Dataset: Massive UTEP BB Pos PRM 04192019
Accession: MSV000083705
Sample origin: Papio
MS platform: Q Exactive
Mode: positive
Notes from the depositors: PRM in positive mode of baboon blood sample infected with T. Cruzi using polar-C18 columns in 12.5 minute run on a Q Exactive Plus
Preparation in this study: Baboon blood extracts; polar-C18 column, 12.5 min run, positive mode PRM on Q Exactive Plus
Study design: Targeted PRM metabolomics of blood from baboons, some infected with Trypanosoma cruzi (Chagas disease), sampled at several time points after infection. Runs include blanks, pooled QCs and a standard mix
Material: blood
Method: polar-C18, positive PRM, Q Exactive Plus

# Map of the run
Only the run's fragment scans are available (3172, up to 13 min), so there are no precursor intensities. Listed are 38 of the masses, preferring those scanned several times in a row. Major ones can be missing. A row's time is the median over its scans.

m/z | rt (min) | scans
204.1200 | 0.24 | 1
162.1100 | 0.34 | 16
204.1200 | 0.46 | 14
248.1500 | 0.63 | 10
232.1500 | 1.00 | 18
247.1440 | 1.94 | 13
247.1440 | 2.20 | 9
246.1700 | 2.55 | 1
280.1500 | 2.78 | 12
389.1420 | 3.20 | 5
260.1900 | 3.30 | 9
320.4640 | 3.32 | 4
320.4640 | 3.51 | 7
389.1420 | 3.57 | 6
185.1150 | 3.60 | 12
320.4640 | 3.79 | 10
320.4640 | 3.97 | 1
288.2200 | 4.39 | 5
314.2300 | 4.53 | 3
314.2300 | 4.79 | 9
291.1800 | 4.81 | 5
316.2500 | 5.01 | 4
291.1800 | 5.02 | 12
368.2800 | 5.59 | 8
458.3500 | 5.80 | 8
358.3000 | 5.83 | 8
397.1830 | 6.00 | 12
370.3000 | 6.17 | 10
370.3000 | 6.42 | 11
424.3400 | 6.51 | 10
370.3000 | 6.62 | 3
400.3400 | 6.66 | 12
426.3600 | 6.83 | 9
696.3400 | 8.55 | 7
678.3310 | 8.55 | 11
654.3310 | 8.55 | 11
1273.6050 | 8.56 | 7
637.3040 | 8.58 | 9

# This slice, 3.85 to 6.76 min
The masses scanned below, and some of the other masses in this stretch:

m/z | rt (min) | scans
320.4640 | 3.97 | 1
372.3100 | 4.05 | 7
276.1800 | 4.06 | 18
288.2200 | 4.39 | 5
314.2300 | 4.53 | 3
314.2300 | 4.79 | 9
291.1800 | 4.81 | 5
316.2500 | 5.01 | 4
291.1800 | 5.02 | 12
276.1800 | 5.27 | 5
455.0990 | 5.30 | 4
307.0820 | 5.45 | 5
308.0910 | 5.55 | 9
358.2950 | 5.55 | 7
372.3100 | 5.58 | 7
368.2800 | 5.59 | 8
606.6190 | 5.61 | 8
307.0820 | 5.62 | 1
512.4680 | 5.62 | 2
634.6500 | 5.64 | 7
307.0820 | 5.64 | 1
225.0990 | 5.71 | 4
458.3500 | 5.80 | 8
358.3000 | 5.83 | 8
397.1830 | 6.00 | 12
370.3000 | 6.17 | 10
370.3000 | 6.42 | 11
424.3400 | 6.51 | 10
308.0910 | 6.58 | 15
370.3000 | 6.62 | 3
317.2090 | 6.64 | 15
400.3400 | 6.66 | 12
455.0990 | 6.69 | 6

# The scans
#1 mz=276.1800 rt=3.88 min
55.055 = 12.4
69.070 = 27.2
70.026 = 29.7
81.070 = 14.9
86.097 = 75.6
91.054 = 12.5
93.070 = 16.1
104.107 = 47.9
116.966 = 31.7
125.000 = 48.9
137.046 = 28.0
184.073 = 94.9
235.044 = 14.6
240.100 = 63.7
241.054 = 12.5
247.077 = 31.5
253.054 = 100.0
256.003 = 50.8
Low-mass fragments fit 104.107 C5H14NO+, 93.070 C7H9+, 86.097 C5H12N+, 81.070 C6H9+, 69.070 C5H9+. Possible markers: 104.107 (choline).

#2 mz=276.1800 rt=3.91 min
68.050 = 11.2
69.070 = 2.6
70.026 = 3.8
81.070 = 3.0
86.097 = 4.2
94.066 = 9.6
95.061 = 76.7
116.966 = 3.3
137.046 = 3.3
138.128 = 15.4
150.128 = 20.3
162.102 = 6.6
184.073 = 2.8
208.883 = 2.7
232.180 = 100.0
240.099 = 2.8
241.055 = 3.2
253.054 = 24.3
Low-mass fragments fit 95.061 C5H7N2+, 94.066 C6H8N+, 68.050 C4H6N+.

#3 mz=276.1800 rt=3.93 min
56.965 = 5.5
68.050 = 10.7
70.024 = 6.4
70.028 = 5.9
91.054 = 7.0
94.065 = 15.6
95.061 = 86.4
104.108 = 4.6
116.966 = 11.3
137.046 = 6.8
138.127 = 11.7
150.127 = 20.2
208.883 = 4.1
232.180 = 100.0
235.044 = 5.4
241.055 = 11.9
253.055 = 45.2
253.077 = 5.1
Low-mass fragments fit 95.061 C5H7N2+, 94.065 C6H8N+, 91.054 C7H7+, 70.028 C3H4NO+, 68.050 C4H6N+.

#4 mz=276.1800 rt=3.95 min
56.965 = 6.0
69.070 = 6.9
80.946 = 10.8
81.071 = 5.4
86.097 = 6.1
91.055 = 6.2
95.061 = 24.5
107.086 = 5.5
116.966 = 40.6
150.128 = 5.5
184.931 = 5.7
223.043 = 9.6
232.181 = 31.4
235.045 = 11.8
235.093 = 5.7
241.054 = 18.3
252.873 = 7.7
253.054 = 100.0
Low-mass fragments fit 107.086 C8H11+, 95.061 C5H7N2+, 91.055 C7H7+, 86.097 C5H12N+, 69.070 C5H9+.

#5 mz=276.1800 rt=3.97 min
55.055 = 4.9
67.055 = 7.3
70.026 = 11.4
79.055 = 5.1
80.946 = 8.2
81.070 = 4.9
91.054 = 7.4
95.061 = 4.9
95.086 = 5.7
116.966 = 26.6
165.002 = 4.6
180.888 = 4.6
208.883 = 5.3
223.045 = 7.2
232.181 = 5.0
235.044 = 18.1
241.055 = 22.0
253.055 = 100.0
Low-mass fragments fit 95.086 C7H11+, 91.054 C7H7+, 79.055 C6H7+, 67.055 C5H7+.

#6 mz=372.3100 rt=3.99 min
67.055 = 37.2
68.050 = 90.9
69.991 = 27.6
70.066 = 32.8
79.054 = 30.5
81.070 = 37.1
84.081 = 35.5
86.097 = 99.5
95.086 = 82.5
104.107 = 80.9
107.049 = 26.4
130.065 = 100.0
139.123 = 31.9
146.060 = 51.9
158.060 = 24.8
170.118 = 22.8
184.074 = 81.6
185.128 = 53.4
Candidate ion formulas, none certain: C21H42NO4+, score 0.59. Under C21H42NO4+: fragment formulas: 95.086 C7H11+, 81.070 C6H9+, 79.054 C6H7+, 67.055 C5H7+.

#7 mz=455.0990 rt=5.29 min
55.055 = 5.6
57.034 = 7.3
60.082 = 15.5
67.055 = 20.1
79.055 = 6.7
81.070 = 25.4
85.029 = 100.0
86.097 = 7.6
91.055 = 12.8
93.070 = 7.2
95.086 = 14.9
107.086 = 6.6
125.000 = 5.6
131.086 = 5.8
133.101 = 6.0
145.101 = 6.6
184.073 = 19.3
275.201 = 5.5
Low-mass fragments fit 95.086 C7H11+, 85.029 C4H5O2+, 81.070 C6H9+, 67.055 C5H7+, 60.082 C3H10N+. Possible markers: 85.029 (the acylcarnitine marker).

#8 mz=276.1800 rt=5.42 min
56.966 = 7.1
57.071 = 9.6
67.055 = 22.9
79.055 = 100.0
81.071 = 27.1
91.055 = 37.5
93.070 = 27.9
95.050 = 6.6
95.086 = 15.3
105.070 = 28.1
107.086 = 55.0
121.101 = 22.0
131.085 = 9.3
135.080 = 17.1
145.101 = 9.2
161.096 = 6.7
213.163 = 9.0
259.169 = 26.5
Peaks explained: 107.086 C8H11+, 105.070 C8H9+, 93.070 C7H9+, 91.055 C7H7+, 81.071 C6H9+, 79.055 C6H7+. Ion formula probably C13H26NO5+. Estimated probability 0.59.

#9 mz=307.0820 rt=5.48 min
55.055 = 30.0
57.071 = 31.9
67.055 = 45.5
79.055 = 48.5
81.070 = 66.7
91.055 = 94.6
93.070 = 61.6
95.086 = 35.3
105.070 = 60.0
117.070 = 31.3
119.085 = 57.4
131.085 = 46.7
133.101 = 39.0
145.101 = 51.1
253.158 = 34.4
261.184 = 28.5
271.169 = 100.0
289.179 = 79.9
Ion formula probably C16H11N4O3+. This spectrum alone may not be enough to confirm it.

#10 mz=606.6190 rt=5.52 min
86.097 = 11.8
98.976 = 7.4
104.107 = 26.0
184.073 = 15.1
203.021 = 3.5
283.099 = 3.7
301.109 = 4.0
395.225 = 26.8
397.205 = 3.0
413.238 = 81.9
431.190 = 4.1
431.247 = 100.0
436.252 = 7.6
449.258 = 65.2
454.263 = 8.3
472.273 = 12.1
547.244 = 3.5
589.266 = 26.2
Low-mass fragments fit 104.107 C5H14NO+, 86.097 C5H12N+. Possible markers: 104.107 (choline).

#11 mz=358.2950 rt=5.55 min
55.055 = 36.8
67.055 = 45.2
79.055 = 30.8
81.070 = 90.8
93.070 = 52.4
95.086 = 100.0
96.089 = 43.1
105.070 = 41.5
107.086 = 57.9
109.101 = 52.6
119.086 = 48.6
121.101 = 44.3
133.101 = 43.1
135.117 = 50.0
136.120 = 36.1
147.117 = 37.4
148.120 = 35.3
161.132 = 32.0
Ion formula probably C20H40NO4+. A better scan would help confirm this. Estimated probability 0.75.

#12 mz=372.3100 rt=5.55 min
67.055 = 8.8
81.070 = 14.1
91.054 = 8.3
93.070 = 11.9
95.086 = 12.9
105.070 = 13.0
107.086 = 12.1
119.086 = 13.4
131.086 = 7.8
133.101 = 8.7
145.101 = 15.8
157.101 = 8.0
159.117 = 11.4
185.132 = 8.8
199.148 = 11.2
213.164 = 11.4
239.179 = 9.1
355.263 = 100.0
Ion formula probably C21H42NO4+. A better scan would help confirm this. Estimated probability 0.78.

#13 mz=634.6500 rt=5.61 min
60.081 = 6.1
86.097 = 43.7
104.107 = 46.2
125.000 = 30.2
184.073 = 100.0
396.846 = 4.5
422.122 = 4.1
Low-mass fragments fit 104.107 C5H14NO+, 86.097 C5H12N+, 60.081 C3H10N+. Possible markers: 104.107 (choline).

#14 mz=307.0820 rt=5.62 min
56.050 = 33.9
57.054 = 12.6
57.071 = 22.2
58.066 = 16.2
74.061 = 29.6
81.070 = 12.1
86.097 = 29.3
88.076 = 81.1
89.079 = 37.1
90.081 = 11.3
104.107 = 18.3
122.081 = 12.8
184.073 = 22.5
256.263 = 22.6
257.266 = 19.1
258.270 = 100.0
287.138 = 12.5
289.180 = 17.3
Ion formula probably C16H11N4O3+. This spectrum alone may not be enough to confirm it.

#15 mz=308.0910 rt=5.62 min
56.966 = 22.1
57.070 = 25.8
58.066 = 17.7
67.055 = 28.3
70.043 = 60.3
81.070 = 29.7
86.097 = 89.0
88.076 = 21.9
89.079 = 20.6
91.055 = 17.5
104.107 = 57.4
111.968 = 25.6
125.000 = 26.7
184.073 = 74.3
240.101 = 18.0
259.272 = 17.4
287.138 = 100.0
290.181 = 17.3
Low-mass fragments fit 104.107 C5H14NO+, 86.097 C5H12N+, 81.070 C6H9+, 67.055 C5H7+, 57.070 C4H9+. Possible markers: 104.107 (choline).

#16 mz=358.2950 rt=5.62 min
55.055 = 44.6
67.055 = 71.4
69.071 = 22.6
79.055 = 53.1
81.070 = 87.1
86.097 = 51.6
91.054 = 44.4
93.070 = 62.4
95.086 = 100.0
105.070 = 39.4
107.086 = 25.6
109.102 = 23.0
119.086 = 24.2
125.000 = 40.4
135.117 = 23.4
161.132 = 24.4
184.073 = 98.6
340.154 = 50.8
Low-mass fragments fit 95.086 C7H11+, 93.070 C7H9+, 81.070 C6H9+, 79.055 C6H7+, 67.055 C5H7+.

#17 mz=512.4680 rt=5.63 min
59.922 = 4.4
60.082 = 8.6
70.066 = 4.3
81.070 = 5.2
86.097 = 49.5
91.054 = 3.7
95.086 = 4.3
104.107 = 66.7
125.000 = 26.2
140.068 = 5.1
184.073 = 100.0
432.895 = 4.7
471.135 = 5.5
Low-mass fragments fit 104.107 C5H14NO+, 86.097 C5H12N+, 81.070 C6H9+, 60.082 C3H10N+. Possible markers: 104.107 (choline).

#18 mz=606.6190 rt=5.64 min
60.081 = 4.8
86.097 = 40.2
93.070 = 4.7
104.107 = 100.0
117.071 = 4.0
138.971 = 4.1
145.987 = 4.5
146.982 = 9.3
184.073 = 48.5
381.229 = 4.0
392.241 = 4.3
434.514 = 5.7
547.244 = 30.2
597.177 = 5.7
Low-mass fragments fit 104.107 C5H14NO+, 86.097 C5H12N+. Possible markers: 104.107 (choline).

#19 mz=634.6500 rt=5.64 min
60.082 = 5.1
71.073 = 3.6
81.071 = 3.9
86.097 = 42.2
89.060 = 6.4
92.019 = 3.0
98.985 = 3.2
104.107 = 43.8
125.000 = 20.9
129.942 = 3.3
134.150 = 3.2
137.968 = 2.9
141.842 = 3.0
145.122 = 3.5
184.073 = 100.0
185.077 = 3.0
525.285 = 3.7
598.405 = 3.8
Low-mass fragments fit 104.107 C5H14NO+, 89.060 C4H9O2+, 86.097 C5H12N+, 60.082 C3H10N+. Possible markers: 104.107 (choline).

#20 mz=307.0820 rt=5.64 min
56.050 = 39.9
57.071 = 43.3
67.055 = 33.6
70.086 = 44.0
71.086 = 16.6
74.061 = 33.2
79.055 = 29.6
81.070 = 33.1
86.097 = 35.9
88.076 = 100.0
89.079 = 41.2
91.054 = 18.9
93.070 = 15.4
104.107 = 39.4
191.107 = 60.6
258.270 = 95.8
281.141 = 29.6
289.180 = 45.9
Ion formula probably C16H11N4O3+. This spectrum alone may not be enough to confirm it.

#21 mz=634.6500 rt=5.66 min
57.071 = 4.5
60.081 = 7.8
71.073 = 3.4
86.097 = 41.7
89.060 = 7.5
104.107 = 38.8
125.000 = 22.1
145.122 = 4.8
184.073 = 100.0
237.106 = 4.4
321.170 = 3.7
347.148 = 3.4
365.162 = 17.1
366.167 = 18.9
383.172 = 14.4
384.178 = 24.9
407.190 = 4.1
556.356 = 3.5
Low-mass fragments fit 104.107 C5H14NO+, 89.060 C4H9O2+, 86.097 C5H12N+, 60.081 C3H10N+. Possible markers: 104.107 (choline).

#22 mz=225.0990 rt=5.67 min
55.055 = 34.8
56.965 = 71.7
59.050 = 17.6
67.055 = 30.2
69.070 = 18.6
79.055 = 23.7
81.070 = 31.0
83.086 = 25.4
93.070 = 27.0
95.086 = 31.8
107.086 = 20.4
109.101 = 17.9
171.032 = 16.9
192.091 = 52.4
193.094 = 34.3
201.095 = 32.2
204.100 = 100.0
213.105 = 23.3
Low-mass fragments fit 95.086 C7H11+, 93.070 C7H9+, 81.070 C6H9+, 67.055 C5H7+, 55.055 C4H7+.

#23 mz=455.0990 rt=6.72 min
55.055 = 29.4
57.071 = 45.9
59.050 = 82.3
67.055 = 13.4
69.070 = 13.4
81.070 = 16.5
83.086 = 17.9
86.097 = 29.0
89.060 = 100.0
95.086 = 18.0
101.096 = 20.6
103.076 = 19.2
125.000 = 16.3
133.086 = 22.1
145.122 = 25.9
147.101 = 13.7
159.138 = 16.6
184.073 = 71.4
Low-mass fragments fit 89.060 C4H9O2+, 86.097 C5H12N+, 59.050 C3H7O+, 57.071 C4H9+, 55.055 C4H7+. Possible markers: 89.060 (polyethylene glycol unit).

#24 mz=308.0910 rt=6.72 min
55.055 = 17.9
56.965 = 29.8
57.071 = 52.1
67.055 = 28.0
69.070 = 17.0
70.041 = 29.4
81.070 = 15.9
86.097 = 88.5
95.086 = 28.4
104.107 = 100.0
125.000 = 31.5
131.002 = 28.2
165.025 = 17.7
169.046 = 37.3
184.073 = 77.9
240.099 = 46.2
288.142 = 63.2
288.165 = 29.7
Low-mass fragments fit 104.107 C5H14NO+, 95.086 C7H11+, 86.097 C5H12N+, 67.055 C5H7+, 57.071 C4H9+. Possible markers: 104.107 (choline).

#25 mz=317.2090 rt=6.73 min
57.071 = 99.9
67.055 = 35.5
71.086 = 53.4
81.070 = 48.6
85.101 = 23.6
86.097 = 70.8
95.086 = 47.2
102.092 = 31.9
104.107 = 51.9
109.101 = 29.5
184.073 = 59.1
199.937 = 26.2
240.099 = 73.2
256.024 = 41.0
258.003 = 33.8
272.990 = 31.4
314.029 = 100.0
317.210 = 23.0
Low-mass fragments fit 104.107 C5H14NO+, 86.097 C5H12N+, 81.070 C6H9+, 71.086 C5H11+, 57.071 C4H9+. Possible markers: 104.107 (choline).

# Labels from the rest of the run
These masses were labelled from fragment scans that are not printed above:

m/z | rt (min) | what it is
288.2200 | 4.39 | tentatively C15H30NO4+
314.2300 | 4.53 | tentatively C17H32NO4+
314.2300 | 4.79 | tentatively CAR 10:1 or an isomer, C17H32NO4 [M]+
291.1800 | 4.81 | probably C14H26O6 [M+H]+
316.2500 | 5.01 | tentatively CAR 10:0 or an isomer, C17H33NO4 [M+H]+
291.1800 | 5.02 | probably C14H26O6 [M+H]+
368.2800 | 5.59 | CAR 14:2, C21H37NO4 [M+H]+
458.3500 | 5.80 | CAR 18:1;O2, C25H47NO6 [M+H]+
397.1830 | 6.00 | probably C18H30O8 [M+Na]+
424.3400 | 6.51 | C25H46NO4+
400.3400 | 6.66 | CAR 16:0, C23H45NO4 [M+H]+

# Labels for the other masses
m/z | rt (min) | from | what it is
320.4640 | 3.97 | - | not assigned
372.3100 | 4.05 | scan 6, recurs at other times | not assigned (perhaps background, or a peak's tail)
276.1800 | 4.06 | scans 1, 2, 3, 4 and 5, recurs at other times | not assigned (perhaps background, or a peak's tail)
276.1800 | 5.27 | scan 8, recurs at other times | tentatively C13H26NO5+ (perhaps background, or a peak's tail)
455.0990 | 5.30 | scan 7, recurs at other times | not assigned (perhaps background, or a peak's tail)
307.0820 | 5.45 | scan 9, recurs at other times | tentatively C16H11N4O3+ (perhaps background, or a peak's tail)
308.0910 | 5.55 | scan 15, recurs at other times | not assigned (perhaps background, or a peak's tail)
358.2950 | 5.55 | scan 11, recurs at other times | tentatively C20H40NO4+ (perhaps background, or a peak's tail)
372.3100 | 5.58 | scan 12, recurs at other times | tentatively C21H42NO4+ (perhaps background, or a peak's tail)
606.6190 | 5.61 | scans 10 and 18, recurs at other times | not assigned (perhaps background, or a peak's tail)
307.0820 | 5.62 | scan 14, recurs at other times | tentatively C16H11N4O3+ (perhaps background, or a peak's tail)
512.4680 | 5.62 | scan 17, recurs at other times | not assigned (perhaps background, or a peak's tail)
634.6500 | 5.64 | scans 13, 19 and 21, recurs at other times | not assigned (perhaps background, or a peak's tail)
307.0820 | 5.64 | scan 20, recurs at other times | tentatively C16H11N4O3+ (perhaps background, or a peak's tail)
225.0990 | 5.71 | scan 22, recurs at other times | not assigned (perhaps background, or a peak's tail)
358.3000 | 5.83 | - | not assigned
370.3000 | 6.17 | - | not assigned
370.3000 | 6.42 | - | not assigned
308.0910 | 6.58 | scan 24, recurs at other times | not assigned (perhaps background, or a peak's tail)
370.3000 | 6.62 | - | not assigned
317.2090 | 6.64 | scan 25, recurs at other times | not assigned (perhaps background, or a peak's tail)
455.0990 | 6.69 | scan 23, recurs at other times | not assigned (perhaps background, or a peak's tail)